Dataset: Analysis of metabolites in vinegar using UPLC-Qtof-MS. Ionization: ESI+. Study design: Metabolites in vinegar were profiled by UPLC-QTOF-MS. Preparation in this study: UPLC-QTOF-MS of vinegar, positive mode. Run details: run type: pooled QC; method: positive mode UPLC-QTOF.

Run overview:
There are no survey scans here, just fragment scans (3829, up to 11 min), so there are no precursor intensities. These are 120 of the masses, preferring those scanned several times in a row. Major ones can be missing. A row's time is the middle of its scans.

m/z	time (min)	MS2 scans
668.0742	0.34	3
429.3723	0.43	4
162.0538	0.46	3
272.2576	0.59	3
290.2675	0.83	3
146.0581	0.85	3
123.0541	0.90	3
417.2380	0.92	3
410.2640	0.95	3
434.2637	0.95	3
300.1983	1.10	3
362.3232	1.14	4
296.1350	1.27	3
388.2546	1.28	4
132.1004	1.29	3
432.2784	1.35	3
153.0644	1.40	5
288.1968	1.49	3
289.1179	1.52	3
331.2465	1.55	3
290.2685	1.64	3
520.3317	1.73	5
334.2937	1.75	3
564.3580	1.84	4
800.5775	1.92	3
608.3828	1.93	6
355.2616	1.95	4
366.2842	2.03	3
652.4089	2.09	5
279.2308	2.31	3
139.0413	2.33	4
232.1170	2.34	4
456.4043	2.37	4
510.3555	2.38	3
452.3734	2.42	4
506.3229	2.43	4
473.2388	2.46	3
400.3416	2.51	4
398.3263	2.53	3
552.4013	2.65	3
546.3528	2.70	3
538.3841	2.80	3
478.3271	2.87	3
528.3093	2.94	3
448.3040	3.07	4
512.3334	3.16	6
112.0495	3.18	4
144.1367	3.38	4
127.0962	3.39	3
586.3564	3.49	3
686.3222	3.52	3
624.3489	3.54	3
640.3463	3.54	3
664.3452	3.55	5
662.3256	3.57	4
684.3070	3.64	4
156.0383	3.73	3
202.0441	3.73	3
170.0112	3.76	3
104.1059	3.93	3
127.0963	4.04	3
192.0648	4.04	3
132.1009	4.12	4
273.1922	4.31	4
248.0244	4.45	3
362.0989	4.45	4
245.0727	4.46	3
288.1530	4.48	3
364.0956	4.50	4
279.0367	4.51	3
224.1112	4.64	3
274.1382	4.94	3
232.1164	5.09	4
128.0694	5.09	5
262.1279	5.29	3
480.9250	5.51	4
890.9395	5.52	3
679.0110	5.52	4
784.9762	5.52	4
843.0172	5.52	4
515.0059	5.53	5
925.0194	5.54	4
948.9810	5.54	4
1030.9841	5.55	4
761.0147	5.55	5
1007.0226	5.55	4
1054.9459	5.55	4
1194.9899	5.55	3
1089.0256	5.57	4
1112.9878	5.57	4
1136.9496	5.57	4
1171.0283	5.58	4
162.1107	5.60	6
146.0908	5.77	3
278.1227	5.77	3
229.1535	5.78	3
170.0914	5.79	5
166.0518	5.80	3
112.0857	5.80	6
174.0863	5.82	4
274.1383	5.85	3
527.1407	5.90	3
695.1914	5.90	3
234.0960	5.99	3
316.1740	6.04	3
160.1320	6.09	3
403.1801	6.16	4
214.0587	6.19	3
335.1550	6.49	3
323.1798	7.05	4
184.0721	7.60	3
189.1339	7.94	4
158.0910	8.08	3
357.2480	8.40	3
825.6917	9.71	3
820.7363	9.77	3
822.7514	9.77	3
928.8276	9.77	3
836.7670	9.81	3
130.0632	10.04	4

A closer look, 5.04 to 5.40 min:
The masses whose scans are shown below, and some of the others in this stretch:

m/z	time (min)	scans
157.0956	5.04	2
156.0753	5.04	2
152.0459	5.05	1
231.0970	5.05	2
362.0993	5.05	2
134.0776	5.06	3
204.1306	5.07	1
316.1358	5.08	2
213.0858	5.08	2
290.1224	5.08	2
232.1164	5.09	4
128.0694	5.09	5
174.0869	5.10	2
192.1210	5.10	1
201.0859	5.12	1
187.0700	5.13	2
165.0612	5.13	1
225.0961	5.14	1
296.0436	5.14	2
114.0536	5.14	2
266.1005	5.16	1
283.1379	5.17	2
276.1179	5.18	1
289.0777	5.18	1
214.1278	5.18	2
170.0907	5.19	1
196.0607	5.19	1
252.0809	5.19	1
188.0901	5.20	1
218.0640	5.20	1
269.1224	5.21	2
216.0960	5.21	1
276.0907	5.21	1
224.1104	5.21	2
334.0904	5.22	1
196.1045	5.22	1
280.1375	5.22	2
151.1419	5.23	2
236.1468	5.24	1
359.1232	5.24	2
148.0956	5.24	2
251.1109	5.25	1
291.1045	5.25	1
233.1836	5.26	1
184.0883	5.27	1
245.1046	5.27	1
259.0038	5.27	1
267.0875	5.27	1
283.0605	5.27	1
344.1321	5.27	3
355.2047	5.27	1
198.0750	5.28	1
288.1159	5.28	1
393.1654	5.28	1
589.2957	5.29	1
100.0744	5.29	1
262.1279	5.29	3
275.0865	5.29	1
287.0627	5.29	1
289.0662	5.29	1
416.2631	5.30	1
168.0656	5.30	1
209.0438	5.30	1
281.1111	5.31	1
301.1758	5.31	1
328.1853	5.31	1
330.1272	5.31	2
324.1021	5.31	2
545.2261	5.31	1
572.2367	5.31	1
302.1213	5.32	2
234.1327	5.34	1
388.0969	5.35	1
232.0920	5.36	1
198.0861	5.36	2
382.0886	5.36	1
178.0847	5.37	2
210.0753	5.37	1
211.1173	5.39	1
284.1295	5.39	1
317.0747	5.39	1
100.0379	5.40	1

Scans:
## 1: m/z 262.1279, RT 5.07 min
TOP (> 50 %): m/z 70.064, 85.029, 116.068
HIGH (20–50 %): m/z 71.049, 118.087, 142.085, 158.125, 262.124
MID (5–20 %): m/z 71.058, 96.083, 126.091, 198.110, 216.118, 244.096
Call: Neutral losses: CH2O2 + H2O to 198.110. Ranked ion formulas (unconfirmed): C11H20NO6+, score 0.55. Top candidate: [M+H]+ of C11H19NO6. Assuming C11H20NO6+: assigned ions: 198.110 C10H16NO3+, 142.085 C7H12NO2+, 126.091 C7H12NO+, 118.087 C5H12NO2+, 116.068 C5H10NO2+, 85.029 C4H5O2+, 71.049 C4H7O+, 70.064 C4H8N+.

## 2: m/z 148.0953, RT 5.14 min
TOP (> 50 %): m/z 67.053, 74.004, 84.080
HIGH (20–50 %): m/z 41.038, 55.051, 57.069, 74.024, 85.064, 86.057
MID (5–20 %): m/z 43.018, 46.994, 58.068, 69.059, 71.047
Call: Composition C6H14NO3+; not identified further. Confidence 1.00.
Assigned peaks: 85.064 = C5H9O+ (loss of CH5NO2); 84.080 = C5H10N+ (loss of CH2O2 + H2O); 74.024 = C2H4NO2+ (loss of C4H10O); 71.047 = C4H7O+ (loss of C2H7NO2); 67.053 = C5H7+; 57.069 = C4H9+ (loss of C2H5NO3); 43.018 = C2H3O+; 41.038 = C3H5+

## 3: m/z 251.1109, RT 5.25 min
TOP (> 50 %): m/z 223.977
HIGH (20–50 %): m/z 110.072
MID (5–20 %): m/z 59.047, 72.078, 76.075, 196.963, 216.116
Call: Low-mass fragments fit 76.075 C3H10NO+, 59.047 C3H7O+.

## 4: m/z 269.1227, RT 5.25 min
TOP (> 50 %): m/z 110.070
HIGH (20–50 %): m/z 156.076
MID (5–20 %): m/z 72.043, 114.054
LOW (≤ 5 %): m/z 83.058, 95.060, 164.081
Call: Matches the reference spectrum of N-Acetyl-L-carnosine. Formula C11H16N4O4, ion [M+H]+, structure CC(=O)NCCC(=O)NC(Cc1cnc[nH]1)C(=O)O.
Assigned peaks: 164.081 = C8H10N3O+; 156.076 = C6H10N3O2+; 114.054 = C5H8NO2+; 110.070 = C5H8N3+ histidine immonium; 95.060 = C5H7N2+; 83.058 = C4H7N2+; 72.043 = C3H6NO+

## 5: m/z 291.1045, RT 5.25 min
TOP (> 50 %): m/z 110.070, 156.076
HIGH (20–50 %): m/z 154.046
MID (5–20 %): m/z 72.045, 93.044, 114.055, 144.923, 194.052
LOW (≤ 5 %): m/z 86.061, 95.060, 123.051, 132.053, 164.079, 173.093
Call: Comes out with scan 4, and the two masses fit one molecule, C11H16N4O4, as [M+H]+ there and [M+Na]+ here. Tentatively N-Acetyl-L-carnosine, CC(=O)NCCC(=O)NC(Cc1cnc[nH]1)C(=O)O (C11H16N4O4, [M+Na]+). Confidence 0.61.
Candidates for C11H16N4O4 [M+Na]+, with the chance of each: N-Acetyl-L-carnosine, CC(=O)NCCC(=O)NC(Cc1cnc[nH]1)C(=O)O, p=61%; none of these, p=39%
Assigned peaks: 194.052 = C6H9N3NaO3+ (loss of C5H7NO); 156.076 = C6H10N3O2+; 154.046 = C5H9NNaO3+; 114.055 = C5H8NO2+; 93.044 = C5H5N2+; 72.045 = C3H6NO+

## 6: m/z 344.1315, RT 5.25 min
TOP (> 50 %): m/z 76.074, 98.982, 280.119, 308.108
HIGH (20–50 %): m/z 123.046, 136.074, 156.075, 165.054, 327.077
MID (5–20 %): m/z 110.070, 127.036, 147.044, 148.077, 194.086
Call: Tentative composition C15H22NO8+. Confidence 0.57.
Assigned peaks: 308.108 = C15H18NO6+ (loss of 2 H2O); 280.119 = C14H18NO5+ (loss of CH2O2 + H2O); 165.054 = C9H9O3+; 148.077 = C9H10NO+; 147.044 = C9H7O2+; 136.074 = C8H10NO+; 76.074 = C3H10NO+

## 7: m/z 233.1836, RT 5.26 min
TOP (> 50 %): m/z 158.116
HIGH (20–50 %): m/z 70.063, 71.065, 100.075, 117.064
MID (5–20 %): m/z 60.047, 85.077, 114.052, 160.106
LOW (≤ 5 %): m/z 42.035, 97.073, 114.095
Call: Low-mass fragments fit 117.064 C4H9N2O2+, 70.063 C4H8N+. Commonly read as 70.063 (proline immonium), though other structures fit. Ranked ion formulas (unconfirmed): C11H25N2O3+, score 0.24.

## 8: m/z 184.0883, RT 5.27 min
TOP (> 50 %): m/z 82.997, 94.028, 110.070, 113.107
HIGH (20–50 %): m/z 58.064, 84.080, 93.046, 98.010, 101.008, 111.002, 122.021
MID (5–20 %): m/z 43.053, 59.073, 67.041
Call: Low-mass fragments fit 84.080 C5H10N+, 58.064 C3H8N+, 43.053 C3H7+. Commonly read as 84.080 (lysine or pipecolate immonium), though other structures fit.

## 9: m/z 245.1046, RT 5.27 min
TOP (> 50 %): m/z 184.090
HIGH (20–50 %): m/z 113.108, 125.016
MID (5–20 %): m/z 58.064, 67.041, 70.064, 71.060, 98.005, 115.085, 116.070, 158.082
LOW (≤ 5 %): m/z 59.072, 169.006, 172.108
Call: Composition C9H17N4O2S+; not identified further. Confidence 0.95.
Assigned peaks: 184.090 = C8H14N3S+ (loss of CH3NO2); 125.016 = C5H5N2S+; 116.070 = C5H10NO2+; 115.085 = C5H11N2O+; 113.108 = C6H13N2+; 98.005 = C4H4NS+; 71.060 = C3H7N2+; 70.064 = C4H8N+; 58.064 = C3H8N+

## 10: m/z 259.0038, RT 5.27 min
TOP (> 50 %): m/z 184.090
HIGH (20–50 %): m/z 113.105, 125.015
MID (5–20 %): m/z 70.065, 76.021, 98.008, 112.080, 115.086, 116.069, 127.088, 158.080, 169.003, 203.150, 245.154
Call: Unknown.

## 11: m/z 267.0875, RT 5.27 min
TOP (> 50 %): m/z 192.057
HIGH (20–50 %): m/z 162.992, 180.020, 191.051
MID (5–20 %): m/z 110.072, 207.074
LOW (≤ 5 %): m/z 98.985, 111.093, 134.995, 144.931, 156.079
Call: Composition C9H16N4NaO2S+; not identified further. This ion alone may not settle the call. Confidence 0.93.
Assigned peaks: 192.057 = C7H11N3NaS+ (loss of C2H5NO2); 162.992 = C5H4N2NaOS+

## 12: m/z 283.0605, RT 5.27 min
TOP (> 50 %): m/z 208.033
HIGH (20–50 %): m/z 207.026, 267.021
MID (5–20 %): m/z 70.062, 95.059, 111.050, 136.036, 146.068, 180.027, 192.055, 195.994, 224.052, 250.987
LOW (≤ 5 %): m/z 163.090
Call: Tentative composition C9H16KN4O2S+. This ion alone may not settle the call.

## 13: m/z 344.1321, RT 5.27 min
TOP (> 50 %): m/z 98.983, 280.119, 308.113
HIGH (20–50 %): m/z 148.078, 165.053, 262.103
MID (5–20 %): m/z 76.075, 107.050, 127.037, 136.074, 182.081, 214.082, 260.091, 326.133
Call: C15H22NO8+; most likely C15H21NO8 as [M+H]+. No structure assigned. Confidence 0.99.
Candidates for C15H21NO8 [M+H]+, with the chance of each: N-Fructosyl tyrosine, O=C(O)C(Cc1ccc(O)cc1)NCC1(O)OC(CO)C(O)C1O, p=9%; N-(1-deoxy-fructopyranos-1-yl)-tyrosine betaine, O=C(O)C(Cc1ccc(O)cc1)NCC1(O)OCC(O)C(O)C1O, p=8%; O=C(O)C(Cc1ccc(O)cc1)NCC(=O)C(O)C(O)C(O)CO, p=7%; none of these, p=76%
Assigned peaks: 308.113 = C15H18NO6+ (loss of 2 H2O); 280.119 = C14H18NO5+ (loss of CH2O2 + H2O); 260.091 = C14H14NO4+; 182.081 = C9H12NO3+; 165.053 = C9H9O3+; 136.074 = C8H10NO+; 127.037 = C6H7O3+; 107.050 = C7H7O+; 76.075 = C3H10NO+

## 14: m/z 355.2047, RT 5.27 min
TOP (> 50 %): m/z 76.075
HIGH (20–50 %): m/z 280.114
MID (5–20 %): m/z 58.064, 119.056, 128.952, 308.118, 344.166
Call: Low-mass fragments fit 76.075 C3H10NO+, 58.064 C3H8N+.

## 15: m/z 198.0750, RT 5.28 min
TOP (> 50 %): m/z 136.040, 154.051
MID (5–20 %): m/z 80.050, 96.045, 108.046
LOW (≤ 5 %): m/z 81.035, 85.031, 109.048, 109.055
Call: Tentative composition C9H12NO4+. Confidence 0.68.
Assigned peaks: 154.051 = C7H8NO3+ (loss of C2H4O); 136.040 = C7H6NO2+ (loss of C2H6O2); 96.045 = C5H6NO+; 80.050 = C5H6N+

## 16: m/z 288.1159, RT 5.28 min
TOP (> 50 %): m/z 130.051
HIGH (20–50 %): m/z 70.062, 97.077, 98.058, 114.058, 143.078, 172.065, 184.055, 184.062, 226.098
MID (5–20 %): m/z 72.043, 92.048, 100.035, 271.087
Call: Neutral losses: NH3 to 271.087. Low-mass fragments fit 97.077 C5H9N2+, 72.043 C3H6NO+.

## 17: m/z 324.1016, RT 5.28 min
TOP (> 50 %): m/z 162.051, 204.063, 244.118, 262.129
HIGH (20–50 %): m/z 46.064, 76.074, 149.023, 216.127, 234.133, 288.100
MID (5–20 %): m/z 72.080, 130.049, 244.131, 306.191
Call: Neutral losses: C6H10O5 to 162.051. Low-mass fragments fit 76.074 C3H10NO+, 72.080 C4H10N+, 46.064 C2H8N+.

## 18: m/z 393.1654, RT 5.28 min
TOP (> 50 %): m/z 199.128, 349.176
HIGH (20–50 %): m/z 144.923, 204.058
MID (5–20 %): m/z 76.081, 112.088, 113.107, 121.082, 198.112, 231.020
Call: Neutral losses: CO2 to 349.176. Low-mass fragments fit 113.107 C6H13N2+.

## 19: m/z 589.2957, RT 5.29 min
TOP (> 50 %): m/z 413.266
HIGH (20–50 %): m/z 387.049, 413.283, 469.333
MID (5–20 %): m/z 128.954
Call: Neutral losses: C6H8O6 to 413.266. Ranked ion formulas (unconfirmed): C32H45O10+, score 0.12.

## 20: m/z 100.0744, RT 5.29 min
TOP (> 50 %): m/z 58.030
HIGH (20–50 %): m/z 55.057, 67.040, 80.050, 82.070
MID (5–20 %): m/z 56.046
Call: Unknown.

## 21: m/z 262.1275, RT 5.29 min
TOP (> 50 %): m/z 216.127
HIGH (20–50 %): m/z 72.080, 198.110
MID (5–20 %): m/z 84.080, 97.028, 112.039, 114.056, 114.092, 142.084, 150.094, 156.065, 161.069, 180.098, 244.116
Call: Composition C11H20NO6+; not identified further. Confidence 1.00.
Candidates for C11H21NO7 [M+H-H2O]+, with the chance of each: N-(1-Deoxy-1-fructosyl)valine, CC(C)C(NCC1(O)OC(CO)C(O)C1O)C(=O)O, p=15%; CC(C)C(NCC(=O)C(O)C(O)C(O)CO)C(=O)O, p=10%; N-(1-deoxy-fructopyranos-1-yl)-valine betaine, CC(C)C(NCC1(O)OCC(O)C(O)C1O)C(=O)O, p=4%; none of these, p=71%
Assigned peaks: 244.116 = C11H18NO5+ (loss of H2O); 198.110 = C10H16NO3+ (loss of CH2O2 + H2O); 156.065 = C7H10NO3+; 142.084 = C7H12NO2+; 114.092 = C6H12NO+; 114.056 = C5H8NO2+; 112.039 = C5H6NO2+; 97.028 = C5H5O2+; 84.080 = C5H10N+; 72.080 = C4H10N+

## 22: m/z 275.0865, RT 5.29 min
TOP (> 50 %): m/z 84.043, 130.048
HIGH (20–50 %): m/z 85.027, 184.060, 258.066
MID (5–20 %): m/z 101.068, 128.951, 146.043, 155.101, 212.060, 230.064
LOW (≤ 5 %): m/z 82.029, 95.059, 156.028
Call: C10H15N2O7+; most likely C10H14N2O7 as [M+H]+. No structure assigned. Confidence 0.79. Class: Carboxylic acids and derivatives.
Assigned peaks: 230.064 = C9H12NO6+ (loss of CH3NO); 184.060 = C8H10NO4+ (loss of C2H5NO3); 156.028 = C6H6NO4+; 146.043 = C5H8NO4+; 130.048 = C5H8NO3+; 95.059 = C5H7N2+; 85.027 = C4H5O2+; 84.043 = C4H6NO+; 82.029 = C4H4NO+

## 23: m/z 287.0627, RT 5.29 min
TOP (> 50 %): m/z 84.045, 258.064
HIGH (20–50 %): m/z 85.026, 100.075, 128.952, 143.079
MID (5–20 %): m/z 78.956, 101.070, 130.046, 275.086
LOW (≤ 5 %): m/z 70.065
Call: Low-mass fragments fit 101.070 C4H9N2O+, 84.045 C4H6NO+. Commonly read as 84.045 (glutamate or glutamine fragment), though other structures fit.

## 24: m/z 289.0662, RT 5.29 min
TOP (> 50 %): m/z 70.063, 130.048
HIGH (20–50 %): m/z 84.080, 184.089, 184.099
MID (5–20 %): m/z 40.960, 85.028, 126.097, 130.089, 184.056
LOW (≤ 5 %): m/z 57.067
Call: Low-mass fragments fit 84.080 C5H10N+, 70.063 C4H8N+. Commonly read as 84.080 (lysine or pipecolate immonium), 70.063 (proline immonium), though other structures fit.

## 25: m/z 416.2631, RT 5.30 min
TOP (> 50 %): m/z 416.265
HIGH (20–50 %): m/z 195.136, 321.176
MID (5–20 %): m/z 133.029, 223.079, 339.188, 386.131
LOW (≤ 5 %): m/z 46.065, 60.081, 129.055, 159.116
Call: Low-mass fragments fit 60.081 C3H10N+, 46.065 C2H8N+.

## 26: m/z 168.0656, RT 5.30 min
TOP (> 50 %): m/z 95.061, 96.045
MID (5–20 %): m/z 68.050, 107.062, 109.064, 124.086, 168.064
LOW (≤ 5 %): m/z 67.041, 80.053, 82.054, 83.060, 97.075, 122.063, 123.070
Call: Low-mass fragments fit 95.061 C5H7N2+, 68.050 C4H6N+.

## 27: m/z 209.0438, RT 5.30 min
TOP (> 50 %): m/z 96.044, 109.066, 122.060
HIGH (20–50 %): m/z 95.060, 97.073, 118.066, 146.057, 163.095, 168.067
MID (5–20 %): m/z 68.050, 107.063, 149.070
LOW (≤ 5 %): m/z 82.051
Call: Low-mass fragments fit 109.066 C7H9O+.

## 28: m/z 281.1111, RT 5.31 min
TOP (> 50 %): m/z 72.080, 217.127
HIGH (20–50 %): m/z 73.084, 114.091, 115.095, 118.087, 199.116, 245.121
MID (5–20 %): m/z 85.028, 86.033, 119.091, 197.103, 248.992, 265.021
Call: Low-mass fragments fit 118.087 C5H12NO2+, 72.080 C4H10N+.

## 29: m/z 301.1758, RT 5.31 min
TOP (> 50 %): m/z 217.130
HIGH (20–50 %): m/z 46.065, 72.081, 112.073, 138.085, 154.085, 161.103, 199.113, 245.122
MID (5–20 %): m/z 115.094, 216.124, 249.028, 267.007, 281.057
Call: Low-mass fragments fit 72.081 C4H10N+, 46.065 C2H8N+.

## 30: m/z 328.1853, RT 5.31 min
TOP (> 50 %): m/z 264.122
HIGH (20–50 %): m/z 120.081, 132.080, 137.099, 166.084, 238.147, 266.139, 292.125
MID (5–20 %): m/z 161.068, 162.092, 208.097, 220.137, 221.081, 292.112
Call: Tentative composition C15H26N3O5+. This spectrum alone may not be enough to confirm it. Confidence 0.51.
Assigned peaks: 266.139 = C14H20NO4+ (loss of CH6N2O); 264.122 = C14H18NO4+; 221.081 = C12H13O4+; 208.097 = C11H14NO3+; 166.084 = C9H12NO2+; 162.092 = C10H12NO+; 132.080 = C9H10N+; 120.081 = C8H10N+

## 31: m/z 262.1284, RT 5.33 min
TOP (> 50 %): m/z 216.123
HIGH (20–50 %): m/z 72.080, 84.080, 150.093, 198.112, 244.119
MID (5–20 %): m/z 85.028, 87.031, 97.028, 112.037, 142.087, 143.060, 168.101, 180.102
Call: Composition C11H20NO6+; not identified further. Confidence 1.00. Class: Carboxylic acids and derivatives.
Candidates for C11H21NO7 [M+H-H2O]+, with the chance of each: N-(1-Deoxy-1-fructosyl)valine, CC(C)C(NCC1(O)OC(CO)C(O)C1O)C(=O)O, p=15%; CC(C)C(NCC(=O)C(O)C(O)C(O)CO)C(=O)O, p=10%; N-(1-deoxy-fructopyranos-1-yl)-valine betaine, CC(C)C(NCC1(O)OCC(O)C(O)C1O)C(=O)O, p=4%; none of these, p=71%
Assigned peaks: 244.119 = C11H18NO5+ (loss of H2O); 216.123 = C10H18NO4+ (loss of CH2O2); 198.112 = C10H16NO3+ (loss of CH2O2 + H2O); 180.102 = C10H14NO2+; 168.101 = C9H14NO2+ (loss of C2H6O4); 142.087 = C7H12NO2+; 97.028 = C5H5O2+; 85.028 = C4H5O2+; 84.080 = C5H10N+; 72.080 = C4H10N+

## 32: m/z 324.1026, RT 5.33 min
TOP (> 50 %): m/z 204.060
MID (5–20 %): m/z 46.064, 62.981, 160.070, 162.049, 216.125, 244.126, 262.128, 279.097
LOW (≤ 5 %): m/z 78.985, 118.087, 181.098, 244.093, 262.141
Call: Neutral losses: C6H10O5 to 162.049. Low-mass fragments fit 46.064 C2H8N+.

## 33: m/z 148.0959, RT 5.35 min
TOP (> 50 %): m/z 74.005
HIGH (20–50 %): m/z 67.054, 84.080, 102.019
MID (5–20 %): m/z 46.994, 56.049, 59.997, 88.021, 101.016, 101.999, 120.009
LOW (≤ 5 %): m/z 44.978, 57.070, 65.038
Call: Composition C6H14NO3+; not identified further. Much of the strong signal is not assigned to this ion.

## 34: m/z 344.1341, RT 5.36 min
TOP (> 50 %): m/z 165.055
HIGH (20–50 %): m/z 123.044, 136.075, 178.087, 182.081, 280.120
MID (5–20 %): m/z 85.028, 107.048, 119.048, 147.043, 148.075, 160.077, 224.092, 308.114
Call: C15H22NO8+; most likely C15H21NO8 as [M+H]+. No structure assigned. Confidence 0.99.
Candidates for C15H21NO8 [M+H]+, with the chance of each: O=C(O)C(Cc1ccc(O)cc1)NC1OC(CO)C(O)C(O)C1O, p=10%; N-Fructosyl tyrosine, O=C(O)C(Cc1ccc(O)cc1)NCC1(O)OC(CO)C(O)C1O, p=8%; N-(1-deoxy-fructopyranos-1-yl)-tyrosine betaine, O=C(O)C(Cc1ccc(O)cc1)NCC1(O)OCC(O)C(O)C1O, p=8%; O=C(O)C(Cc1ccc(O)cc1)NC1(CO)OC(CO)C(O)C1O, p=5%; O=CC(NC(Cc1ccc(O)cc1)C(=O)O)C(O)C(O)C(O)CO (in silico), p=3%; none of these, p=66%
Assigned peaks: 308.114 = C15H18NO6+ (loss of 2 H2O); 224.092 = C11H14NO4+; 182.081 = C9H12NO3+; 178.087 = C10H12NO2+; 165.055 = C9H9O3+; 148.075 = C9H10NO+; 147.043 = C9H7O2+; 136.075 = C8H10NO+; 123.044 = C7H7O2+; 119.048 = C8H7O+; 107.048 = C7H7O+; 85.028 = C4H5O2+

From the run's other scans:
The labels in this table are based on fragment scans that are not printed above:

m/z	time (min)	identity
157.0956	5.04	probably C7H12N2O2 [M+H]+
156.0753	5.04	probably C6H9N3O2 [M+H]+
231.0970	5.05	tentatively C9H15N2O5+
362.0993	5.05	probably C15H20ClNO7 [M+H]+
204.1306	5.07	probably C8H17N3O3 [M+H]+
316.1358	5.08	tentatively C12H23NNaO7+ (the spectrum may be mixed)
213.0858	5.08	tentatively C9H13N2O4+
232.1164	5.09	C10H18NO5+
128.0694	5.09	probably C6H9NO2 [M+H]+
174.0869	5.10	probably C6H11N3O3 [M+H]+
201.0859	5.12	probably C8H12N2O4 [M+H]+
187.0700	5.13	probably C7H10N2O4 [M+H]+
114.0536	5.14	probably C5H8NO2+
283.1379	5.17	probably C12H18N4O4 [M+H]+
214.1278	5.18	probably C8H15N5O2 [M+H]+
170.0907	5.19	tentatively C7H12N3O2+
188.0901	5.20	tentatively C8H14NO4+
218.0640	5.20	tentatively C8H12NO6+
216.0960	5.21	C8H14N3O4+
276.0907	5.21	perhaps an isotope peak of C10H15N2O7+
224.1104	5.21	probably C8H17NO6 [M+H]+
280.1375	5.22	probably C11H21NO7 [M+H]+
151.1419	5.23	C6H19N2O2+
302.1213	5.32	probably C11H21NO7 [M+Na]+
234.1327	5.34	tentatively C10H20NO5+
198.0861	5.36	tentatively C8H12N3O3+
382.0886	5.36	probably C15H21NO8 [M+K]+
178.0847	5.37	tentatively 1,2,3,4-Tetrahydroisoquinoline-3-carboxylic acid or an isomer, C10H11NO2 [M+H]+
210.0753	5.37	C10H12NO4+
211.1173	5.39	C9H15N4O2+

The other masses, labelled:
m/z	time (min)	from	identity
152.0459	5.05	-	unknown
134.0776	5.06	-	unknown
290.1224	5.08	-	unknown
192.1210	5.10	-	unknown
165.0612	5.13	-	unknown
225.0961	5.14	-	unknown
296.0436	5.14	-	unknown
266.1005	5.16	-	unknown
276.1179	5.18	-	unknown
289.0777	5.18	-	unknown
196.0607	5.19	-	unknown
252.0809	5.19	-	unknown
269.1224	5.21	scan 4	putatively N-Acetyl-L-carnosine, C11H16N4O4 [M+H]+
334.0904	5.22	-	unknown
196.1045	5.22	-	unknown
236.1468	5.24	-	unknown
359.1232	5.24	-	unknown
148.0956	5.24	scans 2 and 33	C6H14NO3+
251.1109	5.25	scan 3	unknown
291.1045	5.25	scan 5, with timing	probably [M+Na]+ of the molecule that gives 269.1224 (putatively N-Acetyl-L-carnosine)
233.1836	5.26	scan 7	unknown
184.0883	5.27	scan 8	unknown
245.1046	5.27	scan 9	C9H17N4O2S+
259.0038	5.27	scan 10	unknown
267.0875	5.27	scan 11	probably C9H16N4NaO2S+
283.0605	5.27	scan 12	tentatively C9H16KN4O2S+
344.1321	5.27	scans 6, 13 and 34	probably C15H21NO8 [M+H]+
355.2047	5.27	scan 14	unknown
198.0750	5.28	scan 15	tentatively C9H12NO4+
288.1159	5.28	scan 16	unknown
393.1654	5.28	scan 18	unknown
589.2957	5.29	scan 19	unknown
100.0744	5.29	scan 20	unknown
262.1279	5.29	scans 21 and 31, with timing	probably [M+H-H2O]+ of the molecule that gives 280.1375 (C11H21NO7)
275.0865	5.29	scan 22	probably C10H14N2O7 [M+H]+
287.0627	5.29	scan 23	unknown
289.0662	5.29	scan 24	unknown
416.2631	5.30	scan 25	unknown
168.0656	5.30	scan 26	unknown
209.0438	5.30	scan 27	unknown
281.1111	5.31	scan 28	unknown
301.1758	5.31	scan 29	unknown
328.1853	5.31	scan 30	tentatively C15H26N3O5+
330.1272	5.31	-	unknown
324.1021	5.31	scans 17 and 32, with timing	probably [M+2Na-H]+ of the molecule that gives 280.1375 (C11H21NO7)
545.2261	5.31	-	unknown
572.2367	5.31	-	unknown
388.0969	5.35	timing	probably [M+2Na-H]+ of the molecule that gives 344.1321 (C15H21NO8)
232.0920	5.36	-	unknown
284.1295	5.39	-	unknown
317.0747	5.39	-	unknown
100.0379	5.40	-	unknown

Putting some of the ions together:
- At 5.21 min, 2 masses probably come from one molecule, putatively N-Acetyl-L-carnosine (C11H16N4O4): 269.1224 [M+H]+ and 291.1045 [M+Na]+.
- At 5.22 min, 3 masses probably come from one molecule, C11H21NO7: 280.1375 [M+H]+, 262.1279 [M+H-H2O]+ and 324.1021 [M+2Na-H]+.
- At 5.27 min, 2 masses probably come from one molecule, C15H21NO8: 344.1321 [M+H]+ and 388.0969 [M+2Na-H]+.